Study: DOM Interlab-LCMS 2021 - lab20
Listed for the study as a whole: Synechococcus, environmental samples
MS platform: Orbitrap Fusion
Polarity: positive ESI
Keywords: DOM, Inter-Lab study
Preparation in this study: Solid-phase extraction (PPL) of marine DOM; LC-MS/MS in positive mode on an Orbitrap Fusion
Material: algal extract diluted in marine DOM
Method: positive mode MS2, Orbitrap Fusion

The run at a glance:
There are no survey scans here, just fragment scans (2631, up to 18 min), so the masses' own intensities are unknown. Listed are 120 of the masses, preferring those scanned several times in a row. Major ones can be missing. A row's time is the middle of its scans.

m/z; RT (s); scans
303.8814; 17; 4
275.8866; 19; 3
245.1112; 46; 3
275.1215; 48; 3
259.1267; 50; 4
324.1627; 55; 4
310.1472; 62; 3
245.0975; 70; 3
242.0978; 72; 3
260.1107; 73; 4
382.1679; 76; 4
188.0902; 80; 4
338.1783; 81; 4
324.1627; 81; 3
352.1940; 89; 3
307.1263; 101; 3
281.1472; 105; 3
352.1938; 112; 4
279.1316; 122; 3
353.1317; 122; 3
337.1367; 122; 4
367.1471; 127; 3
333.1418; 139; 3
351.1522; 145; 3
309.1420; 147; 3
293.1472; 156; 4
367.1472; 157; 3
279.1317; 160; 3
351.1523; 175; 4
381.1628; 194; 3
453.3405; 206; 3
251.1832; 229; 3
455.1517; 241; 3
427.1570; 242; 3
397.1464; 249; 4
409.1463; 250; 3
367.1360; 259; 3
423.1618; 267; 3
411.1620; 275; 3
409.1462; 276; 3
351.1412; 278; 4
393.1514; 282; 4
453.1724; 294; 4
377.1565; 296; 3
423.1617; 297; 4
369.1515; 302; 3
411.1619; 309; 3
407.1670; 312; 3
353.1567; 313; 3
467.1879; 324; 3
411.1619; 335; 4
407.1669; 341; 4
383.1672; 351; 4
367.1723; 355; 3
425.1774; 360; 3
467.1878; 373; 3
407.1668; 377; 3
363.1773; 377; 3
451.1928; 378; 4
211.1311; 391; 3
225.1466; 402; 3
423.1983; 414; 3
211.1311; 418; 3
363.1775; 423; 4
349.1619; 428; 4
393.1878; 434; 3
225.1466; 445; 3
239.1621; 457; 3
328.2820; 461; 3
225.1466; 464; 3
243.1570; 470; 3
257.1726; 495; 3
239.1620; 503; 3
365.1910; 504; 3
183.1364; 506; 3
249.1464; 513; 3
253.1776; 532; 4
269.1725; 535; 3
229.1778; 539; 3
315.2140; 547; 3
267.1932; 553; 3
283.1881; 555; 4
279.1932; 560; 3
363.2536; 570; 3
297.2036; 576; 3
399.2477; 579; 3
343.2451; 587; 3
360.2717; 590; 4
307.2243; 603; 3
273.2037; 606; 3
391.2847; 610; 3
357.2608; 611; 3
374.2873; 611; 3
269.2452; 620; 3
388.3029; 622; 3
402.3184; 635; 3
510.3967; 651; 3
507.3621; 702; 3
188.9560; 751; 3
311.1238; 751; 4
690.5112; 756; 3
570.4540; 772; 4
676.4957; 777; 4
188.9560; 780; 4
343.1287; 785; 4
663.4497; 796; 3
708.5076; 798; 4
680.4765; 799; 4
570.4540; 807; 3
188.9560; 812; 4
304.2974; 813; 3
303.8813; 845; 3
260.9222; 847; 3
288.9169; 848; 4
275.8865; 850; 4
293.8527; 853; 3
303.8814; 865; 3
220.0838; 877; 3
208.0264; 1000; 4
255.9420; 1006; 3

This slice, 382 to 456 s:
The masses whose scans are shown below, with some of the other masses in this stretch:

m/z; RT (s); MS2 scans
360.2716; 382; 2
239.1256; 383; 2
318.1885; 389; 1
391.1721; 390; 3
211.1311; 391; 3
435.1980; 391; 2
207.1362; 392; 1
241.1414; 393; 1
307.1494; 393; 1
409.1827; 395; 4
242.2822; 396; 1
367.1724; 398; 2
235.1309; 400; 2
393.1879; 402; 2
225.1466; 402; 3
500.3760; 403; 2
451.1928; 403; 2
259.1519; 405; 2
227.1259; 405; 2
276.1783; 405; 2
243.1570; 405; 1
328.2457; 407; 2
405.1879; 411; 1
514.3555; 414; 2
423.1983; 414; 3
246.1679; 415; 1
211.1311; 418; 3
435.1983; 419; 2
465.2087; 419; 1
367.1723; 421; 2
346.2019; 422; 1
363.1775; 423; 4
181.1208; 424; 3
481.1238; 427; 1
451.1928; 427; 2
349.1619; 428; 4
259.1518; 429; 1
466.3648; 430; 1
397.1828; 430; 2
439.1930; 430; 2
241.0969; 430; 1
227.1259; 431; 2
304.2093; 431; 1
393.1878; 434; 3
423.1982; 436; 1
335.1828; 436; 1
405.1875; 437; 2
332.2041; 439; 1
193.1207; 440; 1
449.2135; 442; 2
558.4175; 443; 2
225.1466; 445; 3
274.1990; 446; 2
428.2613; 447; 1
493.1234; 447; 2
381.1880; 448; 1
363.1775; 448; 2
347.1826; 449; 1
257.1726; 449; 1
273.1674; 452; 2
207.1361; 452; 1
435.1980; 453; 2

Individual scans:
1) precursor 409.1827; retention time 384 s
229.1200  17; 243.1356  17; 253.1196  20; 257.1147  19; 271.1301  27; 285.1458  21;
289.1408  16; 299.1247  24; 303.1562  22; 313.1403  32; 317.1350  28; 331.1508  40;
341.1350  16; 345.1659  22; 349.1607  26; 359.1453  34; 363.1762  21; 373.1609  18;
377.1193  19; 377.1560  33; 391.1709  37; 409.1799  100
C21H29O8+; most likely C21H28O8 as [M+H]+. No structure assigned.
Peak assignments:
  m/z 229.1200 C15H17O2+
  m/z 243.1356 C16H19O2+
  m/z 257.1147 C16H17O3+
  m/z 271.1301 C17H19O3+
  m/z 285.1458 C18H21O3+
  m/z 289.1408 C17H21O4+
  m/z 299.1247 C18H19O4+
  m/z 303.1562 C18H23O4+
  m/z 313.1403 C19H21O4+
  m/z 317.1350 C18H21O5+
  m/z 331.1508 C19H23O5+
  m/z 341.1350 C20H21O5+
  m/z 345.1659 C20H25O5+
  m/z 349.1607 C19H25O6+
  m/z 359.1453 C20H23O6+
  m/z 363.1762 C20H27O6+
  m/z 373.1609 C21H25O6+
  m/z 377.1560 C20H25O7+
  m/z 391.1709 C21H27O7+
  m/z 409.1799 precursor

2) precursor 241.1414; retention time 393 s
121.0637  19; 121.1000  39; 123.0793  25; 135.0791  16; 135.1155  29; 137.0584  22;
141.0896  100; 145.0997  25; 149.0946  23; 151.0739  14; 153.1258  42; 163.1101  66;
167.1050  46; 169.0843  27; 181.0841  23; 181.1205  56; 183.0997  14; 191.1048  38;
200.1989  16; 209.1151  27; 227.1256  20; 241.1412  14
C13H21O4+; most likely C13H20O4 as [M+H]+. No structure assigned.
Peak assignments:
  m/z 121.0637 C8H9O+
  m/z 121.1000 C9H13+
  m/z 123.0793 C8H11O+
  m/z 135.0791 C9H11O+
  m/z 135.1155 C10H15+
  m/z 137.0584 C8H9O2+
  m/z 141.0896 C8H13O2+
  m/z 145.0997 C11H13+
  m/z 149.0946 C10H13O+
  m/z 151.0739 C9H11O2+
  m/z 153.1258 C10H17O+
  m/z 163.1101 C11H15O+
  m/z 167.1050 C10H15O2+
  m/z 169.0843 C9H13O3+
  m/z 181.0841 C10H13O3+
  m/z 181.1205 C11H17O2+
  m/z 183.0997 C10H15O3+
  m/z 191.1048 C12H15O2+
  m/z 209.1151 C12H17O3+
  m/z 227.1256 C12H19O4+
  m/z 241.1412 precursor

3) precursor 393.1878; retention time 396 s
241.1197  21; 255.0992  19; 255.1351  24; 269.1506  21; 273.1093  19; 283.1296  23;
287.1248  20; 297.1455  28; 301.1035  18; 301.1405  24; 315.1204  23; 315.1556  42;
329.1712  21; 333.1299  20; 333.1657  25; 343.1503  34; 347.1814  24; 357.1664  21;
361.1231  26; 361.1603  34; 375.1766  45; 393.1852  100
C21H29O7+; most likely C21H28O7 as [M+H]+. No structure assigned.
Peak assignments:
  m/z 241.1197 C16H17O2+
  m/z 255.1351 C17H19O2+
  m/z 269.1506 C18H21O2+
  m/z 273.1093 C16H17O4+
  m/z 283.1296 C18H19O3+
  m/z 287.1248 C17H19O4+
  m/z 297.1455 C19H21O3+
  m/z 301.1405 C18H21O4+
  m/z 315.1204 C18H19O5+
  m/z 315.1556 C19H23O4+
  m/z 329.1712 C20H25O4+
  m/z 333.1299 C18H21O6+
  m/z 333.1657 C19H25O5+
  m/z 343.1503 C20H23O5+
  m/z 347.1814 C20H27O5+
  m/z 357.1664 C21H25O5+
  m/z 361.1603 C20H25O6+
  m/z 375.1766 C21H27O6+
  m/z 393.1852 precursor

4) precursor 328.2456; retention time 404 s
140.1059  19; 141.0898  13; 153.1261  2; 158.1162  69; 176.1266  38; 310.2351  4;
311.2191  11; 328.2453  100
[M+H]+ of C18H33NO4; probably CC(C)CC1NC(=O)CCCCCCCC(C)OC(=O)CC1O or a near isomer.
Candidates for C18H33NO4 [M+H]+, with the chance of each:
  CC(C)CC1NC(=O)CCCCCCCC(C)OC(=O)CC1O, p=0.17
  none of these, p=0.83
Peak assignments:
  m/z 140.1059 C8H14NO+
  m/z 141.0898 C8H13O2+
  m/z 158.1162 C8H16NO2+
  m/z 176.1266 C8H18NO3+
  m/z 310.2351 C18H32NO3+
  m/z 311.2191 C18H31O4+
  m/z 328.2453 precursor

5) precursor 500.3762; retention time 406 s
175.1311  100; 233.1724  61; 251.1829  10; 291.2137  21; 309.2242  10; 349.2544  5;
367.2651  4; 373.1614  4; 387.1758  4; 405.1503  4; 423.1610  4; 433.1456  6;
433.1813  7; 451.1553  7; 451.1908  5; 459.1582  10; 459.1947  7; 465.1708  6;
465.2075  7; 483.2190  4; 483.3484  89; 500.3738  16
[M+NH4]+ of C24H50O9; probably PPG (8), CC(O)COC(C)COC(C)COC(C)COC(C)COC(C)COC(C)COC(C)CO or a near isomer.
Candidates for C24H50O9 [M+NH4]+, with the chance of each:
  PPG (8), CC(O)COC(C)COC(C)COC(C)COC(C)COC(C)COC(C)COC(C)CO, p=0.14
  OCCCOCCCOCCCOCCCOCCCOCCCOCCCOCCCO, p=0.04
  none of these, p=0.82
Peak assignments:
  m/z 175.1311 C9H19O3+
  m/z 233.1724 C12H25O4+
  m/z 251.1829 C12H27O5+
  m/z 309.2242 C15H33O6+
  m/z 367.2651 C18H39O7+
  m/z 483.3484 C24H51O9+
  m/z 500.3738 precursor

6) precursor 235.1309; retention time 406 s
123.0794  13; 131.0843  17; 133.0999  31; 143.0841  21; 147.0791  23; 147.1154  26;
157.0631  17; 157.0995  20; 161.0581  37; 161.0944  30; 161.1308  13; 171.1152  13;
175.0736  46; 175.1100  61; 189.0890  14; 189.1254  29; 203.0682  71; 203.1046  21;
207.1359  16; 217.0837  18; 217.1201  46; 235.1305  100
Composition C14H19O3+; not identified further.
Peak assignments:
  m/z 123.0794 C8H11O+
  m/z 131.0843 C10H11+
  m/z 133.0999 C10H13+
  m/z 143.0841 C11H11+
  m/z 147.0791 C10H11O+
  m/z 147.1154 C11H15+
  m/z 157.0631 C11H9O+
  m/z 157.0995 C12H13+
  m/z 161.0581 C10H9O2+
  m/z 161.0944 C11H13O+
  m/z 161.1308 C12H17+
  m/z 171.1152 C13H15+
  m/z 175.0736 C11H11O2+
  m/z 175.1100 C12H15O+
  m/z 189.0890 C12H13O2+
  m/z 189.1254 C13H17O+
  m/z 203.1046 C13H15O2+
  m/z 207.1359 C13H19O2+
  m/z 217.1201 C14H17O2+
  m/z 235.1305 precursor

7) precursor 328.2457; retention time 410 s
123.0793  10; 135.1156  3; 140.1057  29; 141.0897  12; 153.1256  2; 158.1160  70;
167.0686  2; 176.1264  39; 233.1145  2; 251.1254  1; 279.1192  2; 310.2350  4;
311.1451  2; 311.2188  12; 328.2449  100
[M+H]+ of C18H33NO4; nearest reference CC(C)CC1NC(=O)CCCCCCCC(C)OC(=O)CC1O, or a close isomer.
Peak assignments:
  m/z 123.0793 C8H11O+
  m/z 135.1156 C10H15+
  m/z 140.1057 C8H14NO+
  m/z 158.1160 C8H16NO2+
  m/z 176.1264 C8H18NO3+
  m/z 310.2350 C18H32NO3+
  m/z 328.2449 precursor

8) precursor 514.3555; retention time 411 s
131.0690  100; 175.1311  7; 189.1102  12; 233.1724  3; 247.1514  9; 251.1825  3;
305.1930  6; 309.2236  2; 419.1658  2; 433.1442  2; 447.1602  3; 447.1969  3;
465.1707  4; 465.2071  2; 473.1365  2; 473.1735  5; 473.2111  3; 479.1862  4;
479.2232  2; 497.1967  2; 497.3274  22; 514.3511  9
Best ion formula, uncertain: C24H52NO10+.
Candidates for C24H48O10 [M+NH4]+, with the chance of each:
  CC(O)COC(C)COC(C)COC(C)COC(C)COC(C)COC(C)COC(C)C(=O)O (in silico), p=0.12
  none of these, p=0.88
Peak assignments:
  m/z 131.0690 C6H11O3+
  m/z 175.1311 C9H19O3+
  m/z 189.1102 C9H17O4+
  m/z 247.1514 C12H23O5+
  m/z 497.3274 C24H49O10+
  m/z 514.3511 precursor

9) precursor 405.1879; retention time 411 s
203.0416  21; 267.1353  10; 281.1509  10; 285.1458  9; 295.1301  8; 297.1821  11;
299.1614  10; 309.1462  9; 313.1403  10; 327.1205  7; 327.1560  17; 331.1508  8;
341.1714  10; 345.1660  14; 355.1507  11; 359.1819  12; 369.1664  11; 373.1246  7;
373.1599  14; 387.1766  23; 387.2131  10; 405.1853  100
C22H29O7+; most likely C22H28O7 as [M+H]+. No structure assigned. A better scan would help confirm this.
Peak assignments:
  m/z 267.1353 C18H19O2+
  m/z 281.1509 C19H21O2+
  m/z 285.1458 C18H21O3+
  m/z 295.1301 C19H19O3+
  m/z 297.1821 C20H25O2+
  m/z 299.1614 C19H23O3+
  m/z 309.1462 C20H21O3+
  m/z 313.1403 C19H21O4+
  m/z 327.1560 C20H23O4+
  m/z 331.1508 C19H23O5+
  m/z 341.1714 C21H25O4+
  m/z 345.1660 C20H25O5+
  m/z 355.1507 C21H23O5+
  m/z 359.1819 C21H27O5+
  m/z 369.1664 C22H25O5+
  m/z 373.1599 C21H25O6+
  m/z 387.1766 C22H27O6+
  m/z 405.1853 precursor

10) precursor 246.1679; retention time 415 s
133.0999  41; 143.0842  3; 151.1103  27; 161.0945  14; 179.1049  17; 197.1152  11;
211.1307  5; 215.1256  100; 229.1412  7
Composition C12H24NO4+; not identified further.
Peak assignments:
  m/z 133.0999 C10H13+
  m/z 151.1103 C10H15O+
  m/z 161.0945 C11H13O+
  m/z 179.1049 C11H15O2+
  m/z 197.1152 C11H17O3+
  m/z 211.1307 C12H19O3+
  m/z 215.1256 C11H19O4+
  m/z 229.1412 C12H21O4+

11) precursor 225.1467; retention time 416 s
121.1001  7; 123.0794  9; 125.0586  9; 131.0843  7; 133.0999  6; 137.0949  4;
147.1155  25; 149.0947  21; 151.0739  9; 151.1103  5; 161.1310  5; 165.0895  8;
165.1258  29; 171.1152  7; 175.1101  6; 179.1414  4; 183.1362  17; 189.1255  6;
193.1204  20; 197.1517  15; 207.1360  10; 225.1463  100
Composition C13H21O3+; not identified further.
Peak assignments:
  m/z 121.1001 C9H13+
  m/z 123.0794 C8H11O+
  m/z 125.0586 C7H9O2+
  m/z 131.0843 C10H11+
  m/z 133.0999 C10H13+
  m/z 137.0949 C9H13O+
  m/z 147.1155 C11H15+
  m/z 149.0947 C10H13O+
  m/z 151.0739 C9H11O2+
  m/z 151.1103 C10H15O+
  m/z 161.1310 C12H17+
  m/z 165.0895 C10H13O2+
  m/z 165.1258 C11H17O+
  m/z 171.1152 C13H15+
  m/z 175.1101 C12H15O+
  m/z 179.1414 C12H19O+
  m/z 183.1362 C11H19O2+
  m/z 189.1255 C13H17O+
  m/z 193.1204 C12H17O2+
  m/z 197.1517 C12H21O2+
  m/z 207.1360 C13H19O2+
  m/z 225.1463 precursor

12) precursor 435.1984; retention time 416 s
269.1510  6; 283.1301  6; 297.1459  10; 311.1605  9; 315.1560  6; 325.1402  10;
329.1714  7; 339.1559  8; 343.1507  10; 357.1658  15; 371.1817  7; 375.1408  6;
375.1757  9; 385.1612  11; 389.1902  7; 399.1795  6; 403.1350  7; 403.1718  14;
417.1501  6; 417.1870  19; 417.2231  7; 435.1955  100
C23H31O8+; most likely C23H30O8 as [M+H]+. No structure assigned.
Peak assignments:
  m/z 269.1510 C18H21O2+
  m/z 283.1301 C18H19O3+
  m/z 297.1459 C19H21O3+
  m/z 311.1605 C20H23O3+
  m/z 315.1560 C19H23O4+
  m/z 325.1402 C20H21O4+
  m/z 329.1714 C20H25O4+
  m/z 339.1559 C21H23O4+
  m/z 343.1507 C20H23O5+
  m/z 357.1658 C21H25O5+
  m/z 371.1817 C22H27O5+
  m/z 375.1408 C20H23O7+
  m/z 375.1757 C21H27O6+
  m/z 385.1612 C22H25O6+
  m/z 403.1718 C22H27O7+
  m/z 417.1870 C23H29O7+
  m/z 435.1955 precursor

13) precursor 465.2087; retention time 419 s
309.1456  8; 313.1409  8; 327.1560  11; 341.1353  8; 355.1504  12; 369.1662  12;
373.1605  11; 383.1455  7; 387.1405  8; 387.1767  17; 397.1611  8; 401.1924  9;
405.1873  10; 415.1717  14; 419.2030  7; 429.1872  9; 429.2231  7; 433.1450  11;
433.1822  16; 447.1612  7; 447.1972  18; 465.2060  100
C24H33O9+; most likely C24H32O9 as [M+H]+. No structure assigned.
Peak assignments:
  m/z 313.1409 C19H21O4+
  m/z 327.1560 C20H23O4+
  m/z 355.1504 C21H23O5+
  m/z 369.1662 C22H25O5+
  m/z 373.1605 C21H25O6+
  m/z 383.1455 C22H23O6+
  m/z 387.1405 C21H23O7+
  m/z 387.1767 C22H27O6+
  m/z 397.1611 C23H25O6+
  m/z 401.1924 C23H29O6+
  m/z 405.1873 C22H29O7+
  m/z 415.1717 C23H27O7+
  m/z 419.2030 C23H31O7+
  m/z 429.1872 C24H29O7+
  m/z 433.1822 C23H29O8+
  m/z 447.1972 C24H31O8+
  m/z 465.2060 precursor

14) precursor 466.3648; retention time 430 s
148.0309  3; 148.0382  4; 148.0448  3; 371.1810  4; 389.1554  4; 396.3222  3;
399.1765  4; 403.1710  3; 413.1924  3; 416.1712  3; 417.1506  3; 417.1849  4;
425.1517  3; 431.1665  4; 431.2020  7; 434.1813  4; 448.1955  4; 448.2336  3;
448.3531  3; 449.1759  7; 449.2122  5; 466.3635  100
Precursor loses H2O to 448.3531.

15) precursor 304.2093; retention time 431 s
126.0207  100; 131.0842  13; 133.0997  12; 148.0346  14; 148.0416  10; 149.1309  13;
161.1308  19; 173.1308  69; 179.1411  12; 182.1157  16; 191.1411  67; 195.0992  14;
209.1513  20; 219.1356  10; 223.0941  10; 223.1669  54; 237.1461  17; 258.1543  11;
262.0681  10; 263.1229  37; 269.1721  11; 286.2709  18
C15H30NO5+; most likely C15H26O5 as [M+NH4]+. No structure assigned.
Peak assignments:
  m/z 131.0842 C10H11+
  m/z 133.0997 C10H13+
  m/z 149.1309 C11H17+
  m/z 161.1308 C12H17+
  m/z 173.1308 C13H17+
  m/z 179.1411 C12H19O+
  m/z 191.1411 C13H19O+
  m/z 209.1513 C13H21O2+
  m/z 219.1356 C14H19O2+
  m/z 223.1669 C14H23O2+
  m/z 237.1461 C14H21O3+
  m/z 269.1721 C15H25O4+

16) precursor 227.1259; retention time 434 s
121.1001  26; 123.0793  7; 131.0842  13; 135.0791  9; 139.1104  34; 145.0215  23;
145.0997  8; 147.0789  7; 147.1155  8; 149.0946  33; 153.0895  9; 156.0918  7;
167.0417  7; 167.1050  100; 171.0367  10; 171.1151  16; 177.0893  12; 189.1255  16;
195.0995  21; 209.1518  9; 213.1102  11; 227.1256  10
C12H19O4+; most likely C12H18O4 as [M+H]+. No structure assigned. A better scan would help confirm this.
Peak assignments:
  m/z 121.1001 C9H13+
  m/z 123.0793 C8H11O+
  m/z 131.0842 C10H11+
  m/z 135.0791 C9H11O+
  m/z 139.1104 C9H15O+
  m/z 145.0997 C11H13+
  m/z 147.0789 C10H11O+
  m/z 147.1155 C11H15+
  m/z 149.0946 C10H13O+
  m/z 153.0895 C9H13O2+
  m/z 167.1050 C10H15O2+
  m/z 177.0893 C11H13O2+
  m/z 195.0995 C11H15O3+
  m/z 213.1102 C11H17O4+
  m/z 227.1256 precursor

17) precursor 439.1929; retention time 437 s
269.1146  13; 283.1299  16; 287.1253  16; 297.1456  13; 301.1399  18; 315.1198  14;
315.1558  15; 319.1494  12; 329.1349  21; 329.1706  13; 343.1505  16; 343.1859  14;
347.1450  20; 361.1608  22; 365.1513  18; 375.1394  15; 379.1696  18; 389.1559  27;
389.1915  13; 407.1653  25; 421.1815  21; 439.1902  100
C22H31O9+; most likely C22H30O9 as [M+H]+. No structure assigned.
Peak assignments:
  m/z 287.1253 C17H19O4+
  m/z 297.1456 C19H21O3+
  m/z 301.1399 C18H21O4+
  m/z 315.1558 C19H23O4+
  m/z 329.1349 C19H21O5+
  m/z 329.1706 C20H25O4+
  m/z 343.1505 C20H23O5+
  m/z 347.1450 C19H23O6+
  m/z 361.1608 C20H25O6+
  m/z 375.1394 C20H23O7+
  m/z 389.1559 C21H25O7+
  m/z 407.1653 C21H27O8+
  m/z 421.1815 C22H29O8+
  m/z 439.1902 precursor

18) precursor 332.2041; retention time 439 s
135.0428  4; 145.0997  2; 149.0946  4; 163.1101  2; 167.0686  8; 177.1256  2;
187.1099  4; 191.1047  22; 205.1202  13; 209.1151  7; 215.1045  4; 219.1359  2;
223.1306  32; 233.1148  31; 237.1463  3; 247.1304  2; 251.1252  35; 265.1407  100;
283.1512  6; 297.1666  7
C16H30NO6+; most likely C16H26O6 as [M+NH4]+. No structure assigned.
Peak assignments:
  m/z 135.0428 C8H7O2+
  m/z 149.0946 C10H13O+
  m/z 167.0686 C9H11O3+
  m/z 205.1202 C13H17O2+
  m/z 215.1045 C14H15O2+
  m/z 223.1306 C13H19O3+
  m/z 233.1148 C14H17O3+
  m/z 251.1252 C14H19O4+
  m/z 265.1407 C15H21O4+
  m/z 283.1512 C15H23O5+
  m/z 297.1666 C16H25O5+

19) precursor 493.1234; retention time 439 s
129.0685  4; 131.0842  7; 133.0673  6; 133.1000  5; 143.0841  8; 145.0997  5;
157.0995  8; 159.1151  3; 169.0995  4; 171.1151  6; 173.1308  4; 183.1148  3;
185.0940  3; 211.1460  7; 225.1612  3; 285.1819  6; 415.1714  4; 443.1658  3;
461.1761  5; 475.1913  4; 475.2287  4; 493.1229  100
Formula candidates: C22H25N2O9S+ 0.36; C30H21O7+ 0.15. Low-mass fragments fit 173.1308 C13H17+, 171.1151 C13H15+, 169.0995 C13H13+, 159.1151 C12H15+, 157.0995 C12H13+, 145.0997 C11H13+, 143.0841 C11H11+, 133.1000 C10H13+, 131.0842 C10H11+, 129.0685 C10H9+.

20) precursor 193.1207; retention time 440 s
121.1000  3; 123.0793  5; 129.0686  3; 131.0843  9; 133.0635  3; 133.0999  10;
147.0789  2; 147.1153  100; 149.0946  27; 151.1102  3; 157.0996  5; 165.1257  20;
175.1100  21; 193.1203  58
Composition C12H17O2+; not identified further.
Peak assignments:
  m/z 123.0793 C8H11O+
  m/z 131.0843 C10H11+
  m/z 133.0999 C10H13+
  m/z 147.1153 C11H15+
  m/z 149.0946 C10H13O+
  m/z 157.0996 C12H13+
  m/z 165.1257 C11H17O+
  m/z 175.1100 C12H15O+
  m/z 193.1203 precursor

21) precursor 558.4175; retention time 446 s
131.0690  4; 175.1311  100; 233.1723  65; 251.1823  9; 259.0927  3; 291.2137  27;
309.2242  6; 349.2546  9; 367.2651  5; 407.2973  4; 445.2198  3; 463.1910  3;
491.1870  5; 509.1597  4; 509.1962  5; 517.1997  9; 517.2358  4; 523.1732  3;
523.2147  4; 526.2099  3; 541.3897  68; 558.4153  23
[M+NH4]+ of C27H56O10; a weak lead is PPG (9), CC(O)COC(C)COC(C)COC(C)COC(C)COC(C)COC(C)COC(C)COC(C)CO or something close to it.
Candidates for C27H56O10 [M+NH4]+, with the chance of each:
  PPG (9), CC(O)COC(C)COC(C)COC(C)COC(C)COC(C)COC(C)COC(C)COC(C)CO, p=0.18
  none of these, p=0.82
Peak assignments:
  m/z 131.0690 C6H11O3+
  m/z 175.1311 C9H19O3+
  m/z 233.1723 C12H25O4+
  m/z 251.1823 C12H27O5+
  m/z 291.2137 C15H31O5+
  m/z 309.2242 C15H33O6+
  m/z 367.2651 C18H39O7+
  m/z 541.3897 C27H57O10+
  m/z 558.4153 precursor

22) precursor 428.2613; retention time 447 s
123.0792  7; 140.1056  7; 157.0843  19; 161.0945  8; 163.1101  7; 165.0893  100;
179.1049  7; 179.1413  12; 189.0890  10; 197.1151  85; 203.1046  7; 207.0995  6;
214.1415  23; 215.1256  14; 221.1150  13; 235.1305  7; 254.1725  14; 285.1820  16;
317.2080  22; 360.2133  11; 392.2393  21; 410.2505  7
C22H38NO7+; most likely C22H37NO7 as [M+H]+. No structure assigned.
Peak assignments:
  m/z 123.0792 C8H11O+
  m/z 140.1056 C8H14NO+
  m/z 157.0843 C8H13O3+
  m/z 161.0945 C11H13O+
  m/z 163.1101 C11H15O+
  m/z 165.0893 C10H13O2+
  m/z 179.1049 C11H15O2+
  m/z 179.1413 C12H19O+
  m/z 189.0890 C12H13O2+
  m/z 197.1151 C11H17O3+
  m/z 203.1046 C13H15O2+
  m/z 207.0995 C12H15O3+
  m/z 214.1415 C11H20NO3+
  m/z 215.1256 C11H19O4+
  m/z 221.1150 C13H17O3+
  m/z 235.1305 C14H19O3+
  m/z 254.1725 C14H24NO3+
  m/z 285.1820 C19H25O2+
  m/z 317.2080 C20H29O3+
  m/z 360.2133 C21H30NO4+
  m/z 392.2393 C22H34NO5+
  m/z 410.2505 C22H36NO6+

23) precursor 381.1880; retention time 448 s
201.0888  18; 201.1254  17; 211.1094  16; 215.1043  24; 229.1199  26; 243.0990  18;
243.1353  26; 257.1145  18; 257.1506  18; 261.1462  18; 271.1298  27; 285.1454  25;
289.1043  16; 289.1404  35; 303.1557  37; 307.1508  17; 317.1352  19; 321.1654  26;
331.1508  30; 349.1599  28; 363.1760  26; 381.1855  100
C20H29O7+; most likely C20H28O7 as [M+H]+. No structure assigned.
Peak assignments:
  m/z 201.0888 C13H13O2+
  m/z 201.1254 C14H17O+
  m/z 215.1043 C14H15O2+
  m/z 229.1199 C15H17O2+
  m/z 243.1353 C16H19O2+
  m/z 257.1506 C17H21O2+
  m/z 261.1462 C16H21O3+
  m/z 271.1298 C17H19O3+
  m/z 285.1454 C18H21O3+
  m/z 289.1404 C17H21O4+
  m/z 303.1557 C18H23O4+
  m/z 307.1508 C17H23O5+
  m/z 317.1352 C18H21O5+
  m/z 331.1508 C19H23O5+
  m/z 363.1760 C20H27O6+
  m/z 381.1855 precursor

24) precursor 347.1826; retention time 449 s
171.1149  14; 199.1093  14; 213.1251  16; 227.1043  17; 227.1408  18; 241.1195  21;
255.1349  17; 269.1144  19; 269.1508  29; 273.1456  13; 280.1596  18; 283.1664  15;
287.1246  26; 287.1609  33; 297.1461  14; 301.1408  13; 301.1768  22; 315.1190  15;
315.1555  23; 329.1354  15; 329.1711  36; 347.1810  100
Composition C20H27O5+; not identified further.
Peak assignments:
  m/z 171.1149 C13H15+
  m/z 199.1093 C14H15O+
  m/z 213.1251 C15H17O+
  m/z 227.1043 C15H15O2+
  m/z 227.1408 C16H19O+
  m/z 241.1195 C16H17O2+
  m/z 255.1349 C17H19O2+
  m/z 269.1144 C17H17O3+
  m/z 269.1508 C18H21O2+
  m/z 273.1456 C17H21O3+
  m/z 283.1664 C19H23O2+
  m/z 287.1246 C17H19O4+
  m/z 287.1609 C18H23O3+
  m/z 297.1461 C19H21O3+
  m/z 301.1408 C18H21O4+
  m/z 301.1768 C19H25O3+
  m/z 315.1555 C19H23O4+
  m/z 329.1711 C20H25O4+
  m/z 347.1810 precursor

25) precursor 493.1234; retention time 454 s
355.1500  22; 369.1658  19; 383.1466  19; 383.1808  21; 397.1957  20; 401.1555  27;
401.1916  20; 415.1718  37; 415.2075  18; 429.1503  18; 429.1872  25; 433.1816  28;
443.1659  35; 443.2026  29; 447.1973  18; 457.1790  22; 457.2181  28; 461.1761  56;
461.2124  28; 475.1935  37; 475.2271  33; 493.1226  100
No annotation.

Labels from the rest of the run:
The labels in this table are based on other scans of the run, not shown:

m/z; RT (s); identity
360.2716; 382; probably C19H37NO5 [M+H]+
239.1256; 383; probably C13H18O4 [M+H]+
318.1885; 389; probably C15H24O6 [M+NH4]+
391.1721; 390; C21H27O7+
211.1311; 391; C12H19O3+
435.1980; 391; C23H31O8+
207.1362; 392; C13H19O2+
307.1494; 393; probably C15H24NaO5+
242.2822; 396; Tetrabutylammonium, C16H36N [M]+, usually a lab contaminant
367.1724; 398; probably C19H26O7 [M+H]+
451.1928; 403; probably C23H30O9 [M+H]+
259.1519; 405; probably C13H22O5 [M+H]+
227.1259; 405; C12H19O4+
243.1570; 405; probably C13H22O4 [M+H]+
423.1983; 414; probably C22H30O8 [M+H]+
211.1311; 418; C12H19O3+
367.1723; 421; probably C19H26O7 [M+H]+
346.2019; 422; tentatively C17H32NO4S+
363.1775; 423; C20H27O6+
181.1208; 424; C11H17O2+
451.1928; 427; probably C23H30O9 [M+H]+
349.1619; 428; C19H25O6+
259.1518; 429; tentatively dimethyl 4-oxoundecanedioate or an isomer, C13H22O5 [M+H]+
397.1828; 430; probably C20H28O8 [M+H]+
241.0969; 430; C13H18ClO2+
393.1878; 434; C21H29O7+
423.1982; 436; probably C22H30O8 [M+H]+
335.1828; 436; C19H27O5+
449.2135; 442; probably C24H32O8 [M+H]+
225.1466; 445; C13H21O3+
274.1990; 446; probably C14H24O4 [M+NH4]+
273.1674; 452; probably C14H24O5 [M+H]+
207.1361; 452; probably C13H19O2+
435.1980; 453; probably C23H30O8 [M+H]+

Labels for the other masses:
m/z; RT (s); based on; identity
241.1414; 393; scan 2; probably C13H20O4 [M+H]+
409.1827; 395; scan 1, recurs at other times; probably C21H28O8 [M+H]+ (perhaps background, or a peak's tail)
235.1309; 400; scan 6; C14H19O3+
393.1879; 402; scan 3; probably C21H28O7 [M+H]+
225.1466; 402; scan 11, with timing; probably [M+H-H2O]+ of the molecule that gives 243.1570 (C13H22O4)
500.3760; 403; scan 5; likely PPG (8) or an isomer, C24H50O9 [M+NH4]+, usually a lab contaminant
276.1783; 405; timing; probably [M+NH4]+ of the molecule that gives 259.1519 (C13H22O5)
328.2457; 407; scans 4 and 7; likely CC(C)CC1NC(=O)CCCCCCCC(C)OC(=O)CC1O or an isomer, C18H33NO4 [M+H]+
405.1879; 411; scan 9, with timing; probably [M+H-H2O]+ of the molecule that gives 423.1983 (C22H30O8)
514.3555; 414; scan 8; tentatively C24H52NO10+
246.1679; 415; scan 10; C12H24NO4+
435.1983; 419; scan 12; probably C23H30O8 [M+H]+
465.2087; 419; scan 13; probably C24H32O9 [M+H]+
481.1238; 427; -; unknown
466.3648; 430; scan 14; unknown
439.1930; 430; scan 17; probably C22H30O9 [M+H]+
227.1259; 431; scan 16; probably C12H18O4 [M+H]+
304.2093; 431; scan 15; probably C15H26O5 [M+NH4]+
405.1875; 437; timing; probably [M+H-H2O]+ of the molecule that gives 423.1982 (C22H30O8)
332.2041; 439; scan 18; probably C16H26O6 [M+NH4]+
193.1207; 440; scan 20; C12H17O2+
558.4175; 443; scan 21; tentatively PPG (9) or an isomer, C27H56O10 [M+NH4]+, usually a lab contaminant
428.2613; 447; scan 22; probably C22H37NO7 [M+H]+
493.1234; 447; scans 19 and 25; unknown
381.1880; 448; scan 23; probably C20H28O7 [M+H]+
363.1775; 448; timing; probably [M+H-H2O]+ of the molecule that gives 381.1880 (C20H28O7)
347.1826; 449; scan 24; C20H27O5+
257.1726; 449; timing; probably [M+H]+ of the molecule that gives 274.1990 (C14H24O4)

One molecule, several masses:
- At 405 s, 2 masses probably come from one molecule, C13H22O5: 259.1519 [M+H]+ and 276.1783 [M+NH4]+.
- At 405 s, 2 masses probably come from one molecule, C13H22O4: 243.1570 [M+H]+ and 225.1466 [M+H-H2O]+.
- At 414 s, 2 masses probably come from one molecule, C22H30O8: 423.1983 [M+H]+ and 405.1879 [M+H-H2O]+.
- At 436 s, 2 masses probably come from one molecule, C22H30O8: 423.1982 [M+H]+ and 405.1875 [M+H-H2O]+.
- At 446 s, 2 masses probably come from one molecule, C14H24O4: 274.1990 [M+NH4]+ and 257.1726 [M+H]+.
- At 448 s, 2 masses probably come from one molecule, C20H28O7: 381.1880 [M+H]+ and 363.1775 [M+H-H2O]+.